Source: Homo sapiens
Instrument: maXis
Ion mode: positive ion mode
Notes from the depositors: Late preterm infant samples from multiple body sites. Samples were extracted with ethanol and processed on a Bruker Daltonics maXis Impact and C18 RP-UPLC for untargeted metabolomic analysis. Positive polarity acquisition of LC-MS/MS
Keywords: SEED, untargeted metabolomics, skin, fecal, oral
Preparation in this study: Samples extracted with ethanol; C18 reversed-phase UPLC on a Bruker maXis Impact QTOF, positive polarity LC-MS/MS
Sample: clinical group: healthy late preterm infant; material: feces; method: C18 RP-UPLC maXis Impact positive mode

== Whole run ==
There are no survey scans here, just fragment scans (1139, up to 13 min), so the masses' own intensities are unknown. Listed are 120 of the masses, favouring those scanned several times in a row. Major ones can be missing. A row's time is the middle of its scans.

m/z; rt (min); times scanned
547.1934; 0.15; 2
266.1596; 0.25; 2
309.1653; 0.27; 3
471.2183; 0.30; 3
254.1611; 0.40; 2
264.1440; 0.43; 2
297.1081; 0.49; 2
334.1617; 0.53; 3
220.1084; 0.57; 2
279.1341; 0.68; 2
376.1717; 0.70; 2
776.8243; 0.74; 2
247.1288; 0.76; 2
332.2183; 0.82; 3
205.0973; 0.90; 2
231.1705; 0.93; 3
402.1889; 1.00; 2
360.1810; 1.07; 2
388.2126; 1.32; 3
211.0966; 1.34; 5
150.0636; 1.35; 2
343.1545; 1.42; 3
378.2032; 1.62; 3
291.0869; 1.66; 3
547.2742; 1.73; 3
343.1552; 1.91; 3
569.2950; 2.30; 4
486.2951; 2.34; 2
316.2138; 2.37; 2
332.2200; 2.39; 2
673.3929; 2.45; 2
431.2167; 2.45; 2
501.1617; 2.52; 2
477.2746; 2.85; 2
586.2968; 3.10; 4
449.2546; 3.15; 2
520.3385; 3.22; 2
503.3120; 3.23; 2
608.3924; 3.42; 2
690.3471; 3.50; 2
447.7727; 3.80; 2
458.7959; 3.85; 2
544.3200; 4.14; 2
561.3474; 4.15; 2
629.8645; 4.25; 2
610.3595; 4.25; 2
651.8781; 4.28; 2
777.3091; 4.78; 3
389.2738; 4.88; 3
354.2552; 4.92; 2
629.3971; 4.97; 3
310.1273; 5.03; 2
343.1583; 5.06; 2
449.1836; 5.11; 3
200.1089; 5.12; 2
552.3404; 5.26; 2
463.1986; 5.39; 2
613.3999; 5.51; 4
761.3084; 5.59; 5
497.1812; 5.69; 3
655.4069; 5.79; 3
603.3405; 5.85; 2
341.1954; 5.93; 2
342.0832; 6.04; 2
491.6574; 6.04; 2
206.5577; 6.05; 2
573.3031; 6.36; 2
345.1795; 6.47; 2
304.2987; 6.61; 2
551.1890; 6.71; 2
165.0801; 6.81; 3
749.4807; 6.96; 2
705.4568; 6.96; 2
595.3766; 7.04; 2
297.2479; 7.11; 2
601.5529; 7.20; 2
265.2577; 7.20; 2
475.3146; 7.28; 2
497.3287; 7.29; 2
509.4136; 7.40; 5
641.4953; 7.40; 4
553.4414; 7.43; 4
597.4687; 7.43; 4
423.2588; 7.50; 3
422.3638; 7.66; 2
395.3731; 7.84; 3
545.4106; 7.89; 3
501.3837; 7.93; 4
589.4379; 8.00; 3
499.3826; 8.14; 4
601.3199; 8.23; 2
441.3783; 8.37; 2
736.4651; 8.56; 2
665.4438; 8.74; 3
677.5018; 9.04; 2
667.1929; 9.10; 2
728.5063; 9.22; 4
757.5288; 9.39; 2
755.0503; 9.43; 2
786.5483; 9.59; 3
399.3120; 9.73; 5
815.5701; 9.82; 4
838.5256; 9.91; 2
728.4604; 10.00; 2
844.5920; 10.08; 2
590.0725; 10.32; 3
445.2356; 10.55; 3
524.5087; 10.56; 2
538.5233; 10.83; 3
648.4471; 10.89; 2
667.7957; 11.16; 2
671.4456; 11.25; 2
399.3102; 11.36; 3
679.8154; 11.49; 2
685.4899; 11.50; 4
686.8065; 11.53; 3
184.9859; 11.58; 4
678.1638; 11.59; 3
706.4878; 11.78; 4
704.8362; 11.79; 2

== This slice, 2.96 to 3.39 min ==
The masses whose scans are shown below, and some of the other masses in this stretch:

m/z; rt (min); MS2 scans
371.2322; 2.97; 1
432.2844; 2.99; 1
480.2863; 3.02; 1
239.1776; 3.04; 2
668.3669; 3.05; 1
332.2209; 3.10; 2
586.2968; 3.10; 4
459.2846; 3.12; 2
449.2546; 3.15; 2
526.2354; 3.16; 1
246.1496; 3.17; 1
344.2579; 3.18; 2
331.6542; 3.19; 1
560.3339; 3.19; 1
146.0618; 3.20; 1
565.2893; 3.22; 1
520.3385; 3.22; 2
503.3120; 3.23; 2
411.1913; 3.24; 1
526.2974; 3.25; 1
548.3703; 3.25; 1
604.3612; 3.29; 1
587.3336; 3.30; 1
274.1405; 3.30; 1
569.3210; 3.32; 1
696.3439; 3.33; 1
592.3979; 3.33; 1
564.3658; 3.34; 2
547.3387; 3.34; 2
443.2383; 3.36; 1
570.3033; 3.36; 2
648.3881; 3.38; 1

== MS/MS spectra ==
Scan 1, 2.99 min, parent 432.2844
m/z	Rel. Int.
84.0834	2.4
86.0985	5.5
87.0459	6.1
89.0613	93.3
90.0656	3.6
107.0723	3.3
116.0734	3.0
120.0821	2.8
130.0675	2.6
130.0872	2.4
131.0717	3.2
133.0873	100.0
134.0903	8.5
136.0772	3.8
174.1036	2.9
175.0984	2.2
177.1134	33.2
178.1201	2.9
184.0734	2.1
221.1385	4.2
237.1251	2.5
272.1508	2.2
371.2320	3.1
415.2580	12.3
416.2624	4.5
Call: Likely Nonaethylene glycol, OCCOCCOCCOCCOCCOCCOCCOCCOCCO (C18H38O10, [M+NH4]+). Estimated probability 0.85. Likely class: Organooxygen compounds.
Peak assignments:
  m/z 87.0459 C4H7O2+
  m/z 89.0613 C4H9O2+ (*CCOCCO)
  m/z 133.0873 C6H13O3+ (*CCOCCOCCO)
  m/z 177.1134 C8H17O4+ (*CCOCCOCCOCCO)
  m/z 221.1385 C10H21O5+ (*CCOCCOCCOCCOCCO)
  m/z 415.2580 C18H39O10+ (NH3 lost)
Candidates for C18H38O10 [M+NH4]+, with the chance of each:
  Nonaethylene glycol, OCCOCCOCCOCCOCCOCCOCCOCCOCCO, p=85%
  other, p=15%

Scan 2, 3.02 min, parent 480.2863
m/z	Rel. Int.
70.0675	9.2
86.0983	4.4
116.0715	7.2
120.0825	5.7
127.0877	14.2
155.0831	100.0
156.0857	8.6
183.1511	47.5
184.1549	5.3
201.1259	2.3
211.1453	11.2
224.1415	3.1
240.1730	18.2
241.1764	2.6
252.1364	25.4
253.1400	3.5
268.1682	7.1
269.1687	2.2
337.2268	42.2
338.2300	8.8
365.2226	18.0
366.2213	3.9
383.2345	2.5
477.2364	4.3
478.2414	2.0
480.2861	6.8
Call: Tentatively CCC(C)C(NC(=O)C1CCCN1C(=O)CNC(=O)C1CCCN1)C(=O)N1CCCC1C(=O)O or a related isomer (C23H37N5O6, [M+H]+). Estimated probability 0.56. Likely class: Polypeptides.
Peak assignments:
  m/z 86.0983 C5H12N+
  m/z 116.0715 C5H10NO2+
  m/z 120.0825 C8H10N+
  m/z 127.0877 C6H11N2O+
  m/z 155.0831 C7H11N2O2+
  m/z 183.1511 C10H19N2O+
  m/z 211.1453 C11H19N2O2+
  m/z 252.1364 C12H18N3O3+
  m/z 480.2861 precursor

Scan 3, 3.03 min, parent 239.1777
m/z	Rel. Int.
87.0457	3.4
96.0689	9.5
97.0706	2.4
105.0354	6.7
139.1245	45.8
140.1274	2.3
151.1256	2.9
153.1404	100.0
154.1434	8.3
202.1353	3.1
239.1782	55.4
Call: Ion formula probably C13H23N2O2+. A better scan would help confirm this. Estimated probability 0.75.
Peak assignments:
  m/z 105.0354 C7H5O+
  m/z 139.1245 C8H15N2+ (C5H8O2 lost)
  m/z 153.1404 C9H17N2+ (C4H6O2 lost)
  m/z 239.1782 precursor

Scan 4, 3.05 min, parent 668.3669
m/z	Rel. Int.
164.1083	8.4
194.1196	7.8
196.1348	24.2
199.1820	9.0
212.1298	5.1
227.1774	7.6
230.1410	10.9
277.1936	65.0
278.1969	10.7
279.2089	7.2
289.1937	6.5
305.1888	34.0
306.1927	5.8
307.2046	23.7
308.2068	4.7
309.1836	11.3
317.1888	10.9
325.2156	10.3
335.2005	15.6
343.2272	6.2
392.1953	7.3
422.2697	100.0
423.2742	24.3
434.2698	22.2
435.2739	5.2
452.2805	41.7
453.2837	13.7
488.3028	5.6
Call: Candidate ion formulas, none certain: C34H54NO12+ 0.67. Under C34H54NO12+: peaks explained: 488.3028 C28H42NO6+, 392.1953 C17H30NO9+, 343.2272 C22H31O3+, 335.2005 C23H27O2+, 325.2156 C22H29O2+, 317.1888 C23H25O+, 309.1836 C21H25O2+, 307.2046 C22H27O+, 305.1888 C22H25O+, 289.1937 C22H25+, 279.2089 C21H27+, 277.1936 C21H25+, 230.1410 C11H20NO4+, 212.1298 C11H18NO3+, 196.1348 C11H18NO2+, 194.1196 C11H16NO2+, 164.1083 C10H14NO+.

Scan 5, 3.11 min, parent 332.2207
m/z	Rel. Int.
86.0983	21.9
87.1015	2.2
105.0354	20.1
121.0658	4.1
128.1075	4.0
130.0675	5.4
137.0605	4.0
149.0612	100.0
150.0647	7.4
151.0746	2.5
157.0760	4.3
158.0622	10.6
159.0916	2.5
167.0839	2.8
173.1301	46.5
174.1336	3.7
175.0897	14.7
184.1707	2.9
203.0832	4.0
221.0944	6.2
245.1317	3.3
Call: Ion C15H30N3O5+, likely [M+H]+ of C15H29N3O5; structure open. Estimated probability 0.94.
Peak assignments:
  m/z 86.0983 C5H12N+
  m/z 105.0354 C7H5O+
  m/z 121.0658 C8H9O+
  m/z 130.0675 C9H8N+
  m/z 149.0612 C9H9O2+
  m/z 157.0760 C10H9N2+
  m/z 158.0622 C10H8NO+
  m/z 173.1301 C8H17N2O2+ (C7H13NO3 lost)
Candidates for C15H29N3O5 [M+H]+, with the chance of each:
  Ser-Leu-Leu, CC(C)CC(NC(=O)C(CC(C)C)NC(=O)C(N)CO)C(=O)O, p=15%
  Ser-Ile-Leu, CCC(C)C(NC(=O)C(N)CO)C(=O)NC(CC(C)C)C(=O)O, p=5%
  Ser-Leu-Ile, CCC(C)C(NC(=O)C(CC(C)C)NC(=O)C(N)CO)C(=O)O, p=4%
  Ser-Ile-Ile, CCC(C)C(NC(=O)C(NC(=O)C(N)CO)C(C)CC)C(=O)O, p=4%
  other, p=72%

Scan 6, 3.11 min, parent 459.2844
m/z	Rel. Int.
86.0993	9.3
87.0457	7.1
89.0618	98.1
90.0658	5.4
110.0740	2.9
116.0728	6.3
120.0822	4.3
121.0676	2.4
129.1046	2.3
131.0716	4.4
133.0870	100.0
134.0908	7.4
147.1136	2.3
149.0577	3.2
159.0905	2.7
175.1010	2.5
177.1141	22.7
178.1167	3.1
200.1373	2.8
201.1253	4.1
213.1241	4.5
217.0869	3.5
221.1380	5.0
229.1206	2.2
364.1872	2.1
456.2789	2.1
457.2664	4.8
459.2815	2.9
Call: Likely decaethylene glycol, OCCOCCOCCOCCOCCOCCOCCOCCOCCOCCO (C20H42O11, [M+H]+). Estimated probability 0.87. Likely class: Organooxygen compounds.
Peak assignments:
  m/z 87.0457 C4H7O2+
  m/z 89.0618 C4H9O2+ (*CCOCCO)
  m/z 131.0716 C6H11O3+
  m/z 133.0870 C6H13O3+ (*CCOCCOCCO)
  m/z 177.1141 C8H17O4+ (*CCOCCOCCOCCO)
  m/z 221.1380 C10H21O5+ (*CCOCCOCCOCCOCCO)
  m/z 459.2815 precursor
Candidates for C20H42O11 [M+H]+, with the chance of each:
  decaethylene glycol, OCCOCCOCCOCCOCCOCCOCCOCCOCCOCCO, p=87%
  other, p=13%

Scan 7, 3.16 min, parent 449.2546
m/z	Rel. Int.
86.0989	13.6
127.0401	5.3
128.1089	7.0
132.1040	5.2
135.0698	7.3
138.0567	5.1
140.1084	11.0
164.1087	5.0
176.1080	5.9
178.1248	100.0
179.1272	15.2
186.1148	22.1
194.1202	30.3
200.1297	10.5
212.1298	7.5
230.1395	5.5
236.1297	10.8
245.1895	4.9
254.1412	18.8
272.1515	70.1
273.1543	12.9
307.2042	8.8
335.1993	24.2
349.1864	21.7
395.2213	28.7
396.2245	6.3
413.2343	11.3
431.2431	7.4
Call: Ion C20H37N2O9+, likely [M+H]+ of C20H36N2O9; structure open. Estimated probability 0.88. Likely class: Carboxylic acids and derivatives.
Peak assignments:
  m/z 127.0401 C6H7O3+
  m/z 128.1089 C7H14NO+
  m/z 132.1040 C6H14NO2+
  m/z 138.0567 C7H8NO2+
  m/z 140.1084 C8H14NO+
  m/z 164.1087 C10H14NO+
  m/z 176.1080 C11H14NO+
  m/z 178.1248 C11H16NO+
  m/z 186.1148 C9H16NO3+
  m/z 194.1202 C11H16NO2+
  m/z 200.1297 C10H18NO3+
  m/z 212.1298 C11H18NO3+
  m/z 230.1395 C11H20NO4+
  m/z 236.1297 C13H18NO3+
  m/z 254.1412 C13H20NO4+ (C7H17NO5 lost)
  m/z 272.1515 C13H22NO5+ (C7H15NO4 lost)
  m/z 307.2042 C17H27N2O3+
  m/z 335.1993 C18H27N2O4+
  m/z 349.1864 C16H29O8+ (C4H8N2O lost)
  m/z 395.2213 C20H31N2O6+ (3 H2O lost)
  m/z 413.2343 C20H33N2O7+ (2 H2O lost)
  m/z 431.2431 C20H35N2O8+ (H2O lost)

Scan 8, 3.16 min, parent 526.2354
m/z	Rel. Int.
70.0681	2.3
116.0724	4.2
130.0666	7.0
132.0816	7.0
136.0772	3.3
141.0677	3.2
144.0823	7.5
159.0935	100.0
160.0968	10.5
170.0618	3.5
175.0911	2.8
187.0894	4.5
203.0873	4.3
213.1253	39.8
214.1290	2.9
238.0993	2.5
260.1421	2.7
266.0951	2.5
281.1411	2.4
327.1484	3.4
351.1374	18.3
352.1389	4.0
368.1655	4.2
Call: Ion C26H32N5O7+, likely [M+H]+ of C26H31N5O7; structure open. Estimated probability 0.88. Likely class: Polypeptides. A better scan would help confirm this.
Peak assignments:
  m/z 116.0724 C5H10NO2+
  m/z 130.0666 C9H8N+
  m/z 132.0816 C9H10N+
  m/z 144.0823 C10H10N+
  m/z 159.0935 C10H11N2+
  m/z 187.0894 C11H11N2O+
  m/z 203.0873 C16H11+
  m/z 213.1253 C10H17N2O3+
Candidates for C26H31N5O7 [M+H]+, with the chance of each:
  CC(O)C(NC(=O)CN)C(=O)NC(Cc1c[nH]c2ccccc12)C(=O)NC(Cc1ccc(O)cc1)C(=O)O (in silico), p=15%
  other, p=85%

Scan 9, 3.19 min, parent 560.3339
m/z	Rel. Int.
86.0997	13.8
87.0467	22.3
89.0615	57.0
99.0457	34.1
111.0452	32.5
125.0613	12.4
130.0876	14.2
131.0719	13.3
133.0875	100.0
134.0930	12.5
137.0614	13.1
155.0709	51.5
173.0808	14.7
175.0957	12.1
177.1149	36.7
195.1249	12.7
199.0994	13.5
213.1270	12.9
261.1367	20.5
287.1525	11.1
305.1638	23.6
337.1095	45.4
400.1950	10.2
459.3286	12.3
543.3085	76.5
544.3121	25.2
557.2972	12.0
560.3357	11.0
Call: The ion is C24H50NO13+. Estimated probability 0.99.
Peak assignments:
  m/z 89.0615 C4H9O2+
  m/z 99.0457 C5H7O2+
  m/z 111.0452 C6H7O2+
  m/z 125.0613 C7H9O2+
  m/z 131.0719 C6H11O3+
  m/z 133.0875 C6H13O3+
  m/z 137.0614 C8H9O2+
  m/z 155.0709 C8H11O3+
  m/z 173.0808 C8H13O4+
  m/z 175.0957 C8H15O4+
  m/z 195.1249 C8H19O5+
  m/z 213.1270 C15H17O+
  m/z 543.3085 C24H47O13+ (NH3 lost)
  m/z 560.3357 precursor

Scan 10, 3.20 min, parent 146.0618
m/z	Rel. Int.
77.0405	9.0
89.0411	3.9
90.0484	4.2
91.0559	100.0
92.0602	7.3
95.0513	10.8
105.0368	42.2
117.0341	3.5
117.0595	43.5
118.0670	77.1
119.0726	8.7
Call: The ion is C9H8NO+. Estimated probability 0.91. Likely class: Indoles and derivatives.
Peak assignments:
  m/z 77.0405 C6H5+ (C3H3NO lost)
  m/z 91.0559 C7H7+ (C2HNO lost)
  m/z 118.0670 C8H8N+ (CO lost)

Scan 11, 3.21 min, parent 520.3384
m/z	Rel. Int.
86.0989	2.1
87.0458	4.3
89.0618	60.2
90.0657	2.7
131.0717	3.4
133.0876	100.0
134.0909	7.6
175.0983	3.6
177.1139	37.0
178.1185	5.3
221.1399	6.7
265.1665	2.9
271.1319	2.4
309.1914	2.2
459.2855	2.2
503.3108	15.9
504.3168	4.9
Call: Likely undecaethylene glycol, OCCOCCOCCOCCOCCOCCOCCOCCOCCOCCOCCO (C22H46O12, [M+NH4]+). Estimated probability 0.85. Likely class: Organooxygen compounds.
Peak assignments:
  m/z 87.0458 C4H7O2+
  m/z 89.0618 C4H9O2+ (*CCOCCO)
  m/z 133.0876 C6H13O3+ (*CCOCCOCCO)
  m/z 177.1139 C8H17O4+ (*CCOCCOCCOCCO)
  m/z 221.1399 C10H21O5+ (*CCOCCOCCOCCOCCO)
  m/z 503.3108 C22H47O12+ (NH3 lost)
Candidates for C22H46O12 [M+NH4]+, with the chance of each:
  undecaethylene glycol, OCCOCCOCCOCCOCCOCCOCCOCCOCCOCCOCCO, p=85%
  other, p=15%

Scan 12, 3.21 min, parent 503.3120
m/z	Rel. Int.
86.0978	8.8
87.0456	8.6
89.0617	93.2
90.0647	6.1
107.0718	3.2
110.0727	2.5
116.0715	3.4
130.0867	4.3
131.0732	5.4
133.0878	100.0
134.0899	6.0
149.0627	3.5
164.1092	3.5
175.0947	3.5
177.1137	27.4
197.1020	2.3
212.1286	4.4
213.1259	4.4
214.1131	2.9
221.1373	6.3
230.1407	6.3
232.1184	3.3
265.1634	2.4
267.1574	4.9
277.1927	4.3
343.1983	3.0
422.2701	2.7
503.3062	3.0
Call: Elutes with scan 11, and together they fit one molecule, C22H46O12, as [M+NH4]+ there and [M+H]+ here. undecaethylene glycol, OCCOCCOCCOCCOCCOCCOCCOCCOCCOCCOCCO; C22H46O12, [M+H]+. No standard was run. Estimated probability 0.93. Likely class: Organooxygen compounds.
Peak assignments:
  m/z 87.0456 C4H7O2+
  m/z 89.0617 C4H9O2+ (*CCOCCO)
  m/z 133.0878 C6H13O3+ (*CCOCCOCCO)
  m/z 177.1137 C8H17O4+ (*CCOCCOCCOCCO)
  m/z 213.1259 C15H17O+
  m/z 221.1373 C10H21O5+ (*CCOCCOCCOCCOCCO)
  m/z 267.1574 C15H23O4+
  m/z 503.3062 precursor
Candidates for C22H46O12 [M+H]+, with the chance of each:
  undecaethylene glycol, OCCOCCOCCOCCOCCOCCOCCOCCOCCOCCOCCO, p=93%
  other, p=7%

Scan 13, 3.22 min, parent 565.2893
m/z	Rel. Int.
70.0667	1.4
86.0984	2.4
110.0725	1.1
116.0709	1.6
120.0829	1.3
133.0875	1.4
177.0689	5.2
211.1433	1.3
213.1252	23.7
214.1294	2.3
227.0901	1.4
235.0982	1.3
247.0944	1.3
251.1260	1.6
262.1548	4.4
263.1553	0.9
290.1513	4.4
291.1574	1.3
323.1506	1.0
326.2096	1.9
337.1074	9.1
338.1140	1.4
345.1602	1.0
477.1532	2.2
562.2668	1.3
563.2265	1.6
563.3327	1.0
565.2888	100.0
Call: By mass alone: 116.0709 C5H10NO2+, 86.0984 C5H12N+, 70.0667 C4H8N+.

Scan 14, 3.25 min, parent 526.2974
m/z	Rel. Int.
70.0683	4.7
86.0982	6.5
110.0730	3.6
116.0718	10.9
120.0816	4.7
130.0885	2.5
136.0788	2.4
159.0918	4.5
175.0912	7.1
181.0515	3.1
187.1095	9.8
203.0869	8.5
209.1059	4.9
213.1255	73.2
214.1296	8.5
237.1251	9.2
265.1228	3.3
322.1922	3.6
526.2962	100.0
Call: By mass alone: 116.0718 C5H10NO2+, 86.0982 C5H12N+.

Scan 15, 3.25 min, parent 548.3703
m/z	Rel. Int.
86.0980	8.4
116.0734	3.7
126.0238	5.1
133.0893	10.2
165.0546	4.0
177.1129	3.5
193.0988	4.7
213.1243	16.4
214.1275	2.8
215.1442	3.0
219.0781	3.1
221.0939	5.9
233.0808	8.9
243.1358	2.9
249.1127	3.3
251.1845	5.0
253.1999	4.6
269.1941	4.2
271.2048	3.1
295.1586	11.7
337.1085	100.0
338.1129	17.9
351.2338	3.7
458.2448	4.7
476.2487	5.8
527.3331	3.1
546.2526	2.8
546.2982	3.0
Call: Ion formula probably C24H54NO12+. A better scan would help confirm this. Some main peaks are unassigned, so the spectrum may be mixed.

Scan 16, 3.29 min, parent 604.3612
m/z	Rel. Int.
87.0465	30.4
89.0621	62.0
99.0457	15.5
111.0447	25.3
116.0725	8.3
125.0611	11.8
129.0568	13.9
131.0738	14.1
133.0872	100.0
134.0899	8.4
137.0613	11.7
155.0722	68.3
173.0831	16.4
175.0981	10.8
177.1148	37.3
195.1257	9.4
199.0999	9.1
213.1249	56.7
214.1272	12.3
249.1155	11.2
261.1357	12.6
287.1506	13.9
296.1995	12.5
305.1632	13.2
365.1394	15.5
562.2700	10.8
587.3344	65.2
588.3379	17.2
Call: Ion formula probably C26H54NO14+. A better scan would help confirm this. Estimated probability 0.90.
Peak assignments:
  m/z 99.0457 C5H7O2+
  m/z 111.0447 C6H7O2+
  m/z 125.0611 C7H9O2+
  m/z 129.0568 C6H9O3+
  m/z 133.0872 C6H13O3+
  m/z 137.0613 C8H9O2+
  m/z 155.0722 C8H11O3+
  m/z 173.0831 C8H13O4+
  m/z 175.0981 C8H15O4+
  m/z 261.1357 C12H21O6+
  m/z 287.1506 C14H23O6+
  m/z 587.3344 C26H51O14+ (NH3 lost)

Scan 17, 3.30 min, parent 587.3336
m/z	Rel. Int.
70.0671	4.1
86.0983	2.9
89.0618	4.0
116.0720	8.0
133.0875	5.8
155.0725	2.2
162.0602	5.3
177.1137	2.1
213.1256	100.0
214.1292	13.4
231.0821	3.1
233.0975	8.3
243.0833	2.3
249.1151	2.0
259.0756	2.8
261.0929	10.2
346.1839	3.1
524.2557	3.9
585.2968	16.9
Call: Ion formula probably C26H51O14+. A better scan would help confirm this.

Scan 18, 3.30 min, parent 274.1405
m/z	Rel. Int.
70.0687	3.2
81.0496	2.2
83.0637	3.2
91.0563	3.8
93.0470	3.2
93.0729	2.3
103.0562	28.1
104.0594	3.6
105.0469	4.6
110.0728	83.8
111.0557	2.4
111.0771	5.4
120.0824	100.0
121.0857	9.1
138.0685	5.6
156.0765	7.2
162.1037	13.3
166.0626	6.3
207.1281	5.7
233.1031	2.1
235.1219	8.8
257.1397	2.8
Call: Candidate ion formulas, none certain: C11H20N3O5+ 0.22.

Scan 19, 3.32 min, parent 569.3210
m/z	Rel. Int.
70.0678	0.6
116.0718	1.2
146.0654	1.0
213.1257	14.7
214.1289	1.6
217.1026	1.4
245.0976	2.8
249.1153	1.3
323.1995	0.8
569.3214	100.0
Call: Likely dodecaethylene glycol, OCCOCCOCCOCCOCCOCCOCCOCCOCCOCCOCCOCCO (C24H50O13, [M+Na]+). Another ion of the same compound would help confirm this. Estimated probability 0.71.
Peak assignments:
  m/z 217.1026 C17H13+
  m/z 249.1153 C14H17O4+
  m/z 569.3214 precursor

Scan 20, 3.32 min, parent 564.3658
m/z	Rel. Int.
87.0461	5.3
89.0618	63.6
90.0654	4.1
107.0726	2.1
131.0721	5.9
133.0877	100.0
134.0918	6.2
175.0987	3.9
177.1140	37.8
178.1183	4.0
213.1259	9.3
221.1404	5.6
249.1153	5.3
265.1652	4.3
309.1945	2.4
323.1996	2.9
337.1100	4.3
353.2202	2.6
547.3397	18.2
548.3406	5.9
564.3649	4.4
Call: Comes out with scan 19, and the two masses fit one molecule, C24H50O13, as [M+Na]+ there and [M+NH4]+ here. Tentatively dodecaethylene glycol, OCCOCCOCCOCCOCCOCCOCCOCCOCCOCCOCCOCCO or a related isomer (C24H50O13, [M+NH4]+). A better scan would help confirm this. Estimated probability 0.61.
Peak assignments:
  m/z 87.0461 C4H7O2+
  m/z 89.0618 C4H9O2+
  m/z 131.0721 C6H11O3+
  m/z 133.0877 C6H13O3+
  m/z 177.1140 C8H17O4+
  m/z 213.1259 C15H17O+
  m/z 221.1404 C10H21O5+
  m/z 249.1153 C14H17O4+
  m/z 265.1652 C12H25O6+
  m/z 547.3397 C24H51O13+ (NH3 lost)
  m/z 564.3649 precursor
Candidates for C24H50O13 [M+NH4]+, with the chance of each:
  dodecaethylene glycol, OCCOCCOCCOCCOCCOCCOCCOCCOCCOCCOCCOCCO, p=42%
  other, p=58%

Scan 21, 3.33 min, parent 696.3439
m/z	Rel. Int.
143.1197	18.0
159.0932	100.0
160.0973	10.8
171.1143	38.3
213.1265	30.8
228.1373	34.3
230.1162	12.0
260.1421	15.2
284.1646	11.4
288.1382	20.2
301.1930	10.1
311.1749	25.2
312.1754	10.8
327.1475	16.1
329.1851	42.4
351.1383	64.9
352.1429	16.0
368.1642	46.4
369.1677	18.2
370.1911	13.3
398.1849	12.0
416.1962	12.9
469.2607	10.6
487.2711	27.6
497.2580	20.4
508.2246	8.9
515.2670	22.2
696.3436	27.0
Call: Tentatively CC(NC(=O)C(N)C(C)C)C(=O)NCC(=O)NC(C(=O)NC(Cc1c[nH]c2ccccc12)C(=O)NC(Cc1ccc(O)cc1)C(=O)O)C(C)O or a related isomer (C34H45N7O9, [M+H]+). Estimated probability 0.52. Likely class: Polypeptides.
Peak assignments:
  m/z 143.1197 C7H15N2O+
  m/z 159.0932 C10H11N2+
  m/z 171.1143 C8H15N2O2+
  m/z 696.3436 precursor
Candidates for C34H45N7O9 [M+H]+, with the chance of each:
  CC(NC(=O)C(N)C(C)C)C(=O)NCC(=O)NC(C(=O)NC(Cc1c[nH]c2ccccc12)C(=O)NC(Cc1ccc(O)cc1)C(=O)O)C(C)O, p=41%
  other, p=59%

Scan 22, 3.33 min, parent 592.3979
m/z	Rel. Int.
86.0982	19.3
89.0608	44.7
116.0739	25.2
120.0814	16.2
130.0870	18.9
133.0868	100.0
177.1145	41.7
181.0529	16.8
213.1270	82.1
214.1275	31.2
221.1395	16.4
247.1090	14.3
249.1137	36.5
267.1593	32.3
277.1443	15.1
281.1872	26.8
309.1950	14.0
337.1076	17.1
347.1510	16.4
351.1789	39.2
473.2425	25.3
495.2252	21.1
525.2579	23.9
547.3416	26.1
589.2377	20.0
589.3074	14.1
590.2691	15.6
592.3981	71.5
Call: Ion formula probably C26H58NO13+. A better scan would help confirm this. Estimated probability 0.67.
Peak assignments:
  m/z 89.0608 C4H9O2+
  m/z 133.0868 C6H13O3+
  m/z 177.1145 C8H17O4+
  m/z 213.1270 C15H17O+
  m/z 221.1395 C10H21O5+
  m/z 249.1137 C14H17O4+
  m/z 267.1593 C15H23O4+
  m/z 277.1443 C16H21O4+
  m/z 592.3981 precursor

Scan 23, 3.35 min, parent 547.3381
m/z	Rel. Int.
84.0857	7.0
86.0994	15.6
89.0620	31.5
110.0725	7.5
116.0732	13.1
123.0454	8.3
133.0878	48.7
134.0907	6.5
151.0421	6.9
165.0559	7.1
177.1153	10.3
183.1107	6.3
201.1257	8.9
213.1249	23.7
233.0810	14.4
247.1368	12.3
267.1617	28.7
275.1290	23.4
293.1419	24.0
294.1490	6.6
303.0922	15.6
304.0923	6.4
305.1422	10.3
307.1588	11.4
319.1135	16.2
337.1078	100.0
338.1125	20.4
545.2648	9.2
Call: Elutes with scan 19, and together they fit one molecule, C24H50O13, as [M+Na]+ there and [M+H]+ here. So this ion is probably C24H51O13+.

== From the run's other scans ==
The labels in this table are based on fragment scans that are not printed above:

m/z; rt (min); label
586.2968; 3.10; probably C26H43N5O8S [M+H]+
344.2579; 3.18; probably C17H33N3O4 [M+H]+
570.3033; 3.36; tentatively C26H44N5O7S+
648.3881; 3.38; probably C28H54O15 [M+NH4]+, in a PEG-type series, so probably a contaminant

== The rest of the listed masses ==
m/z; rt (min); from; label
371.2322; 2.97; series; probably an ethoxylated polymer, in a series with steps of C2H4O
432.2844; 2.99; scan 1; likely Nonaethylene glycol, C18H38O10 [M+NH4]+, usually a lab contaminant
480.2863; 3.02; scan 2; tentatively CCC(C)C(NC(=O)C1CCCN1C(=O)CNC(=O)C1CCCN1)C(=O)N1CCCC1C(=O)O or an isomer, C23H37N5O6 [M+H]+
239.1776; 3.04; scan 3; tentatively C13H23N2O2+
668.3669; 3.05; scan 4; unknown
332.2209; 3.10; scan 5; probably C15H29N3O5 [M+H]+
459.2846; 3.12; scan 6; likely decaethylene glycol, C20H42O11 [M+H]+, usually a lab contaminant
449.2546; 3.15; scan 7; probably C20H36N2O9 [M+H]+
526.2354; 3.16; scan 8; probably C26H31N5O7 [M+H]+
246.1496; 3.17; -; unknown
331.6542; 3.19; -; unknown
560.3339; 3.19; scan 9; C24H50NO13+, in a PEG-type series, so probably a contaminant
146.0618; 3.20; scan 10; C9H8NO+
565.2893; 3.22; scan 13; unknown
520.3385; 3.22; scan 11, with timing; probably [M+NH4]+ of the molecule that gives 503.3120 (undecaethylene glycol), usually a lab contaminant
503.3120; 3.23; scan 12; undecaethylene glycol, C22H46O12 [M+H]+, usually a lab contaminant
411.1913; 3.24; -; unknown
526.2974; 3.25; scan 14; unknown
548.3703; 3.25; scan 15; tentatively C24H54NO12+ (the spectrum may be mixed)
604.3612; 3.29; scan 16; tentatively C26H54NO14+, in a PEG-type series, so probably a contaminant
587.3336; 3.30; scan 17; tentatively C26H51O14+
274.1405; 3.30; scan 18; unknown
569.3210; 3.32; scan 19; likely dodecaethylene glycol, C24H50O13 [M+Na]+, usually a lab contaminant
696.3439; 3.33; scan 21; tentatively CC(NC(=O)C(N)C(C)C)C(=O)NCC(=O)NC(C(=O)NC(Cc1c[nH]c2ccccc12)C(=O)NC(Cc1ccc(O)cc1)C(=O)O)C(C)O or an isomer, C34H45N7O9 [M+H]+
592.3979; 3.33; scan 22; tentatively C26H58NO13+
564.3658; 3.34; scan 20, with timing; probably [M+NH4]+ of the molecule that gives 569.3210 (likely dodecaethylene glycol), usually a lab contaminant
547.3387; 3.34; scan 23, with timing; probably [M+H]+ of the molecule that gives 569.3210 (likely dodecaethylene glycol), usually a lab contaminant
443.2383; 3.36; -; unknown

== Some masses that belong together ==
- At 3.23 min, 2 masses probably come from one molecule, undecaethylene glycol (C22H46O12), usually a lab contaminant: 503.3120 [M+H]+ and 520.3385 [M+NH4]+.
- At 3.32 min, 3 masses probably come from one molecule, likely dodecaethylene glycol (C24H50O13), usually a lab contaminant: 569.3210 [M+Na]+, 547.3387 [M+H]+ and 564.3658 [M+NH4]+.